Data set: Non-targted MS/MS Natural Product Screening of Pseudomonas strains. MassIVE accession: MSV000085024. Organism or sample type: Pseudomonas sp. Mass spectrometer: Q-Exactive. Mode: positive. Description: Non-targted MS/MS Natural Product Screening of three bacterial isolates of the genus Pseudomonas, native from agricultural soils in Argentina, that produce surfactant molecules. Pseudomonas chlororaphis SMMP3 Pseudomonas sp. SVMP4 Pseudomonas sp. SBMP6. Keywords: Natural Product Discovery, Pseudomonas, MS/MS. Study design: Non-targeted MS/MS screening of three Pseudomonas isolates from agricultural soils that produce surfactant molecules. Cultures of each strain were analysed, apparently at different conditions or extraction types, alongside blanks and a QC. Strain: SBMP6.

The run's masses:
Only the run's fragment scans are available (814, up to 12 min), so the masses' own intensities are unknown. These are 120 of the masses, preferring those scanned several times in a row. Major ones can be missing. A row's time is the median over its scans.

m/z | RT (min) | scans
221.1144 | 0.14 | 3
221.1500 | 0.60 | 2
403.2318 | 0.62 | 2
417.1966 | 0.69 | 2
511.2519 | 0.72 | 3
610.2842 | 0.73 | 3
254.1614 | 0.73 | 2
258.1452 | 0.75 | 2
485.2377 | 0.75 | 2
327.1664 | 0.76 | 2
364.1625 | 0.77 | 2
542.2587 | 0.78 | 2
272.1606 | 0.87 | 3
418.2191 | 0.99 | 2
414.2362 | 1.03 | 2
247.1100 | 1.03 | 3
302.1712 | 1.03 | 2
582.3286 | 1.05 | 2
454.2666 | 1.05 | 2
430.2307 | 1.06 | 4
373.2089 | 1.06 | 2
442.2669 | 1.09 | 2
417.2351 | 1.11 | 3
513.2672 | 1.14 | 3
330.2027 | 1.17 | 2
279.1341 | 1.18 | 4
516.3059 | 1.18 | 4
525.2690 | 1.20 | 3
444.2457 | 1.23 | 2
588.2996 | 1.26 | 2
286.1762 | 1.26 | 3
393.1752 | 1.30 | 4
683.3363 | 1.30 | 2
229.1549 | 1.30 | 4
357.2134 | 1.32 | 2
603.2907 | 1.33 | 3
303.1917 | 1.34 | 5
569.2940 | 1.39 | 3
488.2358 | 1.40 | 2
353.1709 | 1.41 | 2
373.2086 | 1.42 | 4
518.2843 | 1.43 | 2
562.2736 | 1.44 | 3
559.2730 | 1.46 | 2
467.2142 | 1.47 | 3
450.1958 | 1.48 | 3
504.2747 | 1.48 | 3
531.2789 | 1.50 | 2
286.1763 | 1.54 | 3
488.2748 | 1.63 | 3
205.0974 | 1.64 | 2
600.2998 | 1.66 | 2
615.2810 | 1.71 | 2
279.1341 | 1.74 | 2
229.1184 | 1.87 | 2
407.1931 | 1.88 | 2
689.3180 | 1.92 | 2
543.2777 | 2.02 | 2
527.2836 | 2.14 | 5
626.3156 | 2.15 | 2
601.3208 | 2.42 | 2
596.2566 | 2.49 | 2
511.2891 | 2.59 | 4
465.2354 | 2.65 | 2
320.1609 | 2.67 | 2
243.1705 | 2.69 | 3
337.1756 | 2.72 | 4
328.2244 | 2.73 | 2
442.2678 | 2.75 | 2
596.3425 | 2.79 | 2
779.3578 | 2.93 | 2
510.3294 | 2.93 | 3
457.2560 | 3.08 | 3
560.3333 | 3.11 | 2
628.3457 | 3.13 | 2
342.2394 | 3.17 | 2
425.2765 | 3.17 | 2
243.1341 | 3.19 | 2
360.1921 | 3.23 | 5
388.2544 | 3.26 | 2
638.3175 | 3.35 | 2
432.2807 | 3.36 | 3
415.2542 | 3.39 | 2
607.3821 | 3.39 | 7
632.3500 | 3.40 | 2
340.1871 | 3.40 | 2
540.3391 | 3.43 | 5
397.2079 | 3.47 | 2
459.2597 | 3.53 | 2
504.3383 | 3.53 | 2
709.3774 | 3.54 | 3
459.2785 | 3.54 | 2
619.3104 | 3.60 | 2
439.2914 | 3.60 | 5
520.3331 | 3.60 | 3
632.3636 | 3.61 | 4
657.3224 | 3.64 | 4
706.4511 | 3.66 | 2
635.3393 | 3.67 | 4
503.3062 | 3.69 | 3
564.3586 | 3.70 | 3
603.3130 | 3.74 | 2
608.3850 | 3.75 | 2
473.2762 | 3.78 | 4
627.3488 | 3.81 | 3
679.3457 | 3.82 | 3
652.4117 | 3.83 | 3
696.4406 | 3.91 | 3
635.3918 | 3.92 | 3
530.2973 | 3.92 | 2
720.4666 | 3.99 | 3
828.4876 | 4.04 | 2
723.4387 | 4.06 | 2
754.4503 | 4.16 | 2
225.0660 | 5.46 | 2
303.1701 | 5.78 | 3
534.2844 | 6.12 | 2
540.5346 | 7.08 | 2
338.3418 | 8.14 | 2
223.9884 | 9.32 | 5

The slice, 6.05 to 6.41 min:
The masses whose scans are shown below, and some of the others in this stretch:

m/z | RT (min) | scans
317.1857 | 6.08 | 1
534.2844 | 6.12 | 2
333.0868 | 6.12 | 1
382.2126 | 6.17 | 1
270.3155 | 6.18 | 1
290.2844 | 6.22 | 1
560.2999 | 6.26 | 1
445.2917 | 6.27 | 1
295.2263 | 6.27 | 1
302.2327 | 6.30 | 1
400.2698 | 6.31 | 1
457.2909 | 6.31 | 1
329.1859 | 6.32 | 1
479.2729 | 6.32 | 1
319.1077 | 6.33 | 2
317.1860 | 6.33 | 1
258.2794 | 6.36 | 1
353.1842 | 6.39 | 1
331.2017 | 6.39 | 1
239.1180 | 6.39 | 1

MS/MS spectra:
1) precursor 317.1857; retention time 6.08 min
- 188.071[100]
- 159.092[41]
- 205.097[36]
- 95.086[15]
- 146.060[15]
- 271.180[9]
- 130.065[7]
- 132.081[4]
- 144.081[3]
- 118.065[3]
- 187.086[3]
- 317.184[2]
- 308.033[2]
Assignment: Likely formula C18H24N2O3 ([M+H]+, ion C18H25N2O3+). Likely class: Carboxylic acids and derivatives.
Peaks:
  95.086 C7H11+
  130.065 C9H8N+
  132.081 C9H10N+
  146.060 C9H8NO+
  159.092 C10H11N2+
  188.071 C11H10NO2+
  205.097 C11H13N2O2+
  317.184 C18H25N2O3+ precursor

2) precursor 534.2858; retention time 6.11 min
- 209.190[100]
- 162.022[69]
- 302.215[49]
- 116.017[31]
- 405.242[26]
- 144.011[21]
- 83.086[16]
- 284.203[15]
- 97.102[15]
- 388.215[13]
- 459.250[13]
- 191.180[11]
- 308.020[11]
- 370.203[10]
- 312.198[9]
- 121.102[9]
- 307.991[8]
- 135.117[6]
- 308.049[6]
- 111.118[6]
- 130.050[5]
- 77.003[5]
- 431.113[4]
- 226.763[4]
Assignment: Likely formula C24H43N3O8S ([M+H]+, ion C24H44N3O8S+). Likely class: Carboxylic acids and derivatives.
Peaks:
  83.086 C6H11+
  97.102 C7H13+
  111.118 C8H15+
  116.017 C4H6NOS+
  121.102 C9H13+
  130.050 C5H8NO3+
  135.117 C10H15+
  144.011 C5H6NO2S+
  162.022 C5H8NO3S+
  191.180 C14H23+
  209.190 C14H25O+
  302.215 C16H32NO2S+
  405.242 C19H37N2O5S+
Ranked candidates for C24H43N3O8S [M+H]+:
  CCCCCCCCCCCC(CC(=O)O)SCC(NC(=O)CCC(N)C(=O)O)C(=O)NCC(=O)O (in silico), p=0.13
  CCCCCCCCCCC(O)C(CC=O)SCC(NC(=O)CCC(N)C(=O)O)C(=O)NCC(=O)O, p=0.06
  not listed, p=0.81

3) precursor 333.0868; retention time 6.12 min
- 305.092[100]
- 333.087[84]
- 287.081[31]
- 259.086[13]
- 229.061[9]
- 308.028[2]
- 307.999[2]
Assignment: Likely formula C19H12N2O4 ([M+H]+, ion C19H13N2O4+). Likely class: Harmala alkaloids.
Peaks:
  229.061 C12H9N2O3+
  287.081 C18H11N2O2+ loss of CH2O2
  305.092 C18H13N2O3+ loss of CO
  333.087 C19H13N2O4+ precursor
Ranked candidates for C19H12N2O4 [M+H]+:
  O=C(O)c1cc2c([nH]c3ccccc32)c(C(=O)c2ccc(O)cc2)n1 (in silico), p=0.18
  not listed, p=0.82

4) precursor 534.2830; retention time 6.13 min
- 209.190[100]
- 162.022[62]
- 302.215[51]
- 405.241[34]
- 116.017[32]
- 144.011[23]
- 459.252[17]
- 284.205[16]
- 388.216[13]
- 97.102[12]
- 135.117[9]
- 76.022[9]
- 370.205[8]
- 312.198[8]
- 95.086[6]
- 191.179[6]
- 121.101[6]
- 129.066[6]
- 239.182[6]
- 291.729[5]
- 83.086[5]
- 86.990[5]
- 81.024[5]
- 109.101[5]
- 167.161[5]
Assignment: Likely formula C24H43N3O8S ([M+H]+, ion C24H44N3O8S+). Likely class: Carboxylic acids and derivatives.
Peaks:
  76.022 C2H6NS+
  83.086 C6H11+
  86.990 C3H3OS+
  95.086 C7H11+
  97.102 C7H13+
  109.101 C8H13+
  116.017 C4H6NOS+
  121.101 C9H13+
  129.066 C5H9N2O2+
  135.117 C10H15+
  144.011 C5H6NO2S+
  162.022 C5H8NO3S+
  191.179 C14H23+
  209.190 C14H25O+
  284.205 C16H30NOS+
  302.215 C16H32NO2S+
  370.205 C19H32NO4S+
  388.216 C19H34NO5S+
Ranked candidates for C24H43N3O8S [M+H]+:
  CCCCCCCCCCCC(CC(=O)O)SCC(NC(=O)CCC(N)C(=O)O)C(=O)NCC(=O)O (in silico), p=0.13
  CCCCCCCCCCC(O)C(CC=O)SCC(NC(=O)CCC(N)C(=O)O)C(=O)NCC(=O)O, p=0.06
  not listed, p=0.81

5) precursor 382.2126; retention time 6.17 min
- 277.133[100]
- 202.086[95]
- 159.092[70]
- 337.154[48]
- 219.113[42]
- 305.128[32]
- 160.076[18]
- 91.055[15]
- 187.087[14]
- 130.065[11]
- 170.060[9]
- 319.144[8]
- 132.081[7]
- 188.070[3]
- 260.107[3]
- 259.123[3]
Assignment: Best ion formula, uncertain: C22H28N3O3+.
Peaks:
  91.055 C7H7+
  130.065 C9H8N+
  132.081 C9H10N+
  159.092 C10H11N2+
  160.076 C10H10NO+
  170.060 C11H8NO+
  187.087 C11H11N2O+
  202.086 C12H12NO2+
  219.113 C12H15N2O2+
  277.133 C18H17N2O+
  305.128 C19H17N2O2+
  337.154 C20H21N2O3+ loss of C2H7N

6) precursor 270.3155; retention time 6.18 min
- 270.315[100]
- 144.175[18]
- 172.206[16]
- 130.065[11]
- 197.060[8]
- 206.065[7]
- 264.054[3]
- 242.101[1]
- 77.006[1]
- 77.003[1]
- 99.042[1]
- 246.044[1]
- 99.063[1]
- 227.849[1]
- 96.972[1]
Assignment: The ion is C18H40N+. Likely class: Organonitrogen compounds.
Peaks:
  144.175 C9H22N+
  172.206 C11H26N+ loss of C7H14
  270.315 C18H40N+ precursor

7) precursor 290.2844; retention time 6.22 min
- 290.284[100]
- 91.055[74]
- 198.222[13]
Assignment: [M]+ of C20H36N; probably benzyl-dimethyl-undecylazanium, CCCCCCCCCCC[N+](C)(C)Cc1ccccc1 or a near isomer. Likely class: Benzene and substituted derivatives.
Peaks:
  91.055 C7H7+
  198.222 C13H28N+ loss of C7H8
  290.284 C20H36N+ precursor

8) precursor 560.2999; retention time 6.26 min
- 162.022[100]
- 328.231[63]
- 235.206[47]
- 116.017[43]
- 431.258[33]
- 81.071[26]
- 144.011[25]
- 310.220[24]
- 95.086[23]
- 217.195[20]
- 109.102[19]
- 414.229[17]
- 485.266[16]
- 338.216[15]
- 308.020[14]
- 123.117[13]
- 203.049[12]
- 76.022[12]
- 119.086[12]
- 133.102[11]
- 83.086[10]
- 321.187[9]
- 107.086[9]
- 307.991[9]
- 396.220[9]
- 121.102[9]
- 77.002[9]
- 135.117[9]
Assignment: Tentative formulas, best first: C26H46N3O8S+, score 0.44. Mass differences fit C5H7NO3 to 431.258. Fragments with one fitting formula: 135.117 C10H15+, 133.102 C10H13+, 123.117 C9H15+, 121.102 C9H13+, 119.086 C9H11+, 109.102 C8H13+, 107.086 C8H11+, 95.086 C7H11+, 81.071 C6H9+.

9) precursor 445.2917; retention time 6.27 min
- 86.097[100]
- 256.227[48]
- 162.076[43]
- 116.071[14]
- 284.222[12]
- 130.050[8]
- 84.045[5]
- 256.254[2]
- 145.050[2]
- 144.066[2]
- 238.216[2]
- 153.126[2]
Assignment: Tentative formulas, best first: C22H41N2O7+, score 0.23. Fragments with one fitting formula: 130.050 C5H8NO3+, 116.071 C5H10NO2+, 86.097 C5H12N+, 84.045 C4H6NO+. Often a marker: 86.097 (leucine or isoleucine immonium); isomers are possible.

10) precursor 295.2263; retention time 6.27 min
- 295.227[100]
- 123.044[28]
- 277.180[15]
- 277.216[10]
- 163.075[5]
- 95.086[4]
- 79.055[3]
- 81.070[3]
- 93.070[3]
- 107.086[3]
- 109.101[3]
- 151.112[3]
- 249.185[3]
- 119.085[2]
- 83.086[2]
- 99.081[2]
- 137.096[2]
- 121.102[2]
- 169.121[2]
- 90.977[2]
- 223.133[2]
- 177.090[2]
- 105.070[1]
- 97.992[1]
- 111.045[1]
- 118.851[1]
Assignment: The ion is C18H31O3+.
Peaks:
  79.055 C6H7+
  81.070 C6H9+
  83.086 C6H11+
  93.070 C7H9+
  95.086 C7H11+
  99.081 C6H11O+
  105.070 C8H9+
  107.086 C8H11+
  109.101 C8H13+
  111.045 C6H7O2+
  119.085 C9H11+
  121.102 C9H13+
  123.044 C7H7O2+
  137.096 C9H13O+
  151.112 C10H15O+
  223.133 C13H19O3+ loss of C5H12
  249.185 C16H25O2+ loss of C2H6O
  277.216 C18H29O2+ loss of H2O
  295.227 C18H31O3+ precursor

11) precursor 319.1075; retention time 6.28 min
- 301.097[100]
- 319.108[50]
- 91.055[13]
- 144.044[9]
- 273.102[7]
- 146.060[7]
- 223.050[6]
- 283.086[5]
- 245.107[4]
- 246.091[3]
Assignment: Likely formula C19H14N2O3 ([M+H]+, ion C19H15N2O3+).
Peaks:
  91.055 C7H7+
  144.044 C9H6NO+
  146.060 C9H8NO+
  223.050 C13H7N2O2+ loss of C6H8O
  245.107 C17H13N2+ loss of C2H2O3
  273.102 C18H13N2O+ loss of CH2O2
  283.086 C19H11N2O+ loss of 2 H2O
  301.097 C19H13N2O2+ loss of H2O
  319.108 C19H15N2O3+ precursor

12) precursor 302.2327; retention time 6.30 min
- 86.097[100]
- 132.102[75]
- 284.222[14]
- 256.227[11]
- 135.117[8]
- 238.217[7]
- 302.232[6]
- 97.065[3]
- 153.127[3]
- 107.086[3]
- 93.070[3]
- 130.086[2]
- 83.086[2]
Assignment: Likely formula C16H31NO4 ([M+H]+, ion C16H32NO4+). Likely class: Carboxylic acids and derivatives.
Peaks:
  86.097 C5H12N+
  132.102 C6H14NO2+
  135.117 C10H15+
  238.217 C15H28NO+ loss of CH2O2 + H2O
  256.227 C15H30NO2+ loss of CH2O2
  284.222 C16H30NO3+ loss of H2O
  302.232 C16H32NO4+ precursor

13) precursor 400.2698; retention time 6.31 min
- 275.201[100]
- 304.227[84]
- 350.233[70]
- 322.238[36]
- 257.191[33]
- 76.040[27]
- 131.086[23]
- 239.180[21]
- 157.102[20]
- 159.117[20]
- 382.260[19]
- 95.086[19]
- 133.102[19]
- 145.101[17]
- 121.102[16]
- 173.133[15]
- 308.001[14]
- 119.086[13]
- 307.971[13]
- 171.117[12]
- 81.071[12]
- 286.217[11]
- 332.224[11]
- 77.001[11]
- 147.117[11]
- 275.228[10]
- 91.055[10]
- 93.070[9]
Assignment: Best ion formula, uncertain: C21H38NO6+.
Peaks:
  76.040 C2H6NO2+
  81.071 C6H9+
  91.055 C7H7+
  93.070 C7H9+
  95.086 C7H11+
  119.086 C9H11+
  121.102 C9H13+
  131.086 C10H11+
  133.102 C10H13+
  145.101 C11H13+
  147.117 C11H15+
  157.102 C12H13+
  159.117 C12H15+
  171.117 C13H15+
  173.133 C13H17+
  239.180 C18H23+
  257.191 C18H25O+
  275.201 C18H27O2+
  286.217 C19H28NO+
  304.227 C19H30NO2+
  322.238 C19H32NO3+ loss of C2H6O3
  350.233 C20H32NO4+
  382.260 C21H36NO5+ loss of H2O

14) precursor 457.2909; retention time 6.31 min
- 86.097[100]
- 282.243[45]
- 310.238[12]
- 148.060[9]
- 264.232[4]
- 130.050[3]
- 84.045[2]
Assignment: Likely formula C23H40N2O7 ([M+H]+, ion C23H41N2O7+). This ion alone may not settle the call.
Peaks:
  86.097 C5H12N+
  148.060 C5H10NO4+
  264.232 C17H30NO+
  282.243 C17H32NO2+
  310.238 C18H32NO3+

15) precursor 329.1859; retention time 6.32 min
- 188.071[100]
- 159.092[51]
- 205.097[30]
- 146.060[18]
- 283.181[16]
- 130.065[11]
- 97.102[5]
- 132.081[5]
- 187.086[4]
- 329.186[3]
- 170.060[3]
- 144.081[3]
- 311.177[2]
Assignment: Likely formula C19H24N2O3 ([M+H]+, ion C19H25N2O3+). Likely class: Carboxylic acids and derivatives.
Peaks:
  97.102 C7H13+
  130.065 C9H8N+
  132.081 C9H10N+
  146.060 C9H8NO+
  159.092 C10H11N2+
  187.086 C11H11N2O+
  188.071 C11H10NO2+
  205.097 C11H13N2O2+
  283.181 C18H23N2O+ loss of CH2O2
  329.186 C19H25N2O3+ precursor

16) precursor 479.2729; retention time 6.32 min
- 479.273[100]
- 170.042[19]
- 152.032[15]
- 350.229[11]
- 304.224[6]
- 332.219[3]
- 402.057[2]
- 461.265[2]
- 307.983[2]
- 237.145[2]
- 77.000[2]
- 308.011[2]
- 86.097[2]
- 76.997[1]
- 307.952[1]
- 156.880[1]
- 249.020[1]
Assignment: Appears at about the same time as scan 14, and together they fit one molecule, C23H40N2O7, as [M+H]+ there and [M+Na]+ here. That would make the ion C23H40N2NaO7+.
Peaks:
  77.000 C3H2NaO+
  86.097 C5H12N+
  152.032 C5H7NNaO3+
  170.042 C5H9NNaO4+
  237.145 C9H21N2O5+
  479.273 C23H40N2NaO7+ precursor

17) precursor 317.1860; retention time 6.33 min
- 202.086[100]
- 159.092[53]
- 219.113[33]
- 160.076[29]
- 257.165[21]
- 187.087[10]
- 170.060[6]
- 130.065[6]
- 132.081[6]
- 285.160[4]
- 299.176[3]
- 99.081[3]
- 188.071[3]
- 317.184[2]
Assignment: Level 3: related to the [M+H]+ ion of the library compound, CCCCCC(=O)NC(Cc1c[nH]c2ccccc12)C(=O)O, with +CH2 (+14.0157 Da). (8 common, 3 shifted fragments) That gives C18H24N2O3 ([M+H]+). Probably one more CH2 (methylated form or homolog); the site is not known.
Peaks:
  99.081 C6H11O+
  130.065 C9H8N+
  132.081 C9H10N+
  159.092 C10H11N2+
  160.076 C10H10NO+
  170.060 C11H8NO+
  187.087 C11H11N2O+
  188.071 C11H10NO2+
  202.086 C12H12NO2+
  219.113 C12H15N2O2+ loss of C6H10O
  257.165 C16H21N2O+ loss of C2H4O2
  285.160 C17H21N2O2+ loss of CH4O
  299.176 C18H23N2O2+ loss of H2O
  317.184 C18H25N2O3+ precursor

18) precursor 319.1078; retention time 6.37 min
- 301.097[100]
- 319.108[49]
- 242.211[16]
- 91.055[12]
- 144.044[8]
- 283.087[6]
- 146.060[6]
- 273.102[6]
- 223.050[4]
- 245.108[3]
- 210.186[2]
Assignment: The ion is C19H15N2O3+.
Peaks:
  91.055 C7H7+
  144.044 C9H6NO+
  146.060 C9H8NO+
  273.102 C18H13N2O+ loss of CH2O2
  283.087 C19H11N2O+ loss of 2 H2O
  301.097 C19H13N2O2+ loss of H2O
  319.108 C19H15N2O3+ precursor

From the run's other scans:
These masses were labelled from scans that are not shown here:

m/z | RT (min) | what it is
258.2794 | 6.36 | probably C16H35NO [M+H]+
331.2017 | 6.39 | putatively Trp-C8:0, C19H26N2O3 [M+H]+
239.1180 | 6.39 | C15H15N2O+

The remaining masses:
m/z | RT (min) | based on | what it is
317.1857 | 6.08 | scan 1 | probably C18H24N2O3 [M+H]+
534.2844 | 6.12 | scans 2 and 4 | probably C24H43N3O8S [M+H]+
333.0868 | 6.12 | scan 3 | probably C19H12N2O4 [M+H]+
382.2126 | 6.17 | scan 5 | tentatively C22H28N3O3+
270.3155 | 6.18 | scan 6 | C18H40N+
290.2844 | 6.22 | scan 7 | likely benzyl-dimethyl-undecylazanium or an isomer, C20H36N [M]+, usually a lab contaminant
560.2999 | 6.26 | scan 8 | unlabelled
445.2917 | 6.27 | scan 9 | unlabelled
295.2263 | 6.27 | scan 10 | C18H31O3+
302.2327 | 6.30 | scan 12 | probably C16H31NO4 [M+H]+
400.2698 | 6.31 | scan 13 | tentatively C21H38NO6+
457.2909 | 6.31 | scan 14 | probably C23H40N2O7 [M+H]+
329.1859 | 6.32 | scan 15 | probably C19H24N2O3 [M+H]+
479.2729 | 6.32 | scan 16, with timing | probably [M+Na]+ of the molecule that gives 457.2909 (C23H40N2O7)
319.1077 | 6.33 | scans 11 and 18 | probably C19H14N2O3 [M+H]+
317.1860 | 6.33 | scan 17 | probably C18H24N2O3 [M+H]+
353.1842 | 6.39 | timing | probably [M+Na]+ of the molecule that gives 331.2017 (putatively Trp-C8:0)

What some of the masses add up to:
- At 6.31 min, 2 masses probably come from one molecule, C23H40N2O7: 457.2909 [M+H]+ and 479.2729 [M+Na]+.
- At 6.39 min, 2 masses probably come from one molecule, putatively Trp-C8:0 (C19H26N2O3): 331.2017 [M+H]+ and 353.1842 [M+Na]+.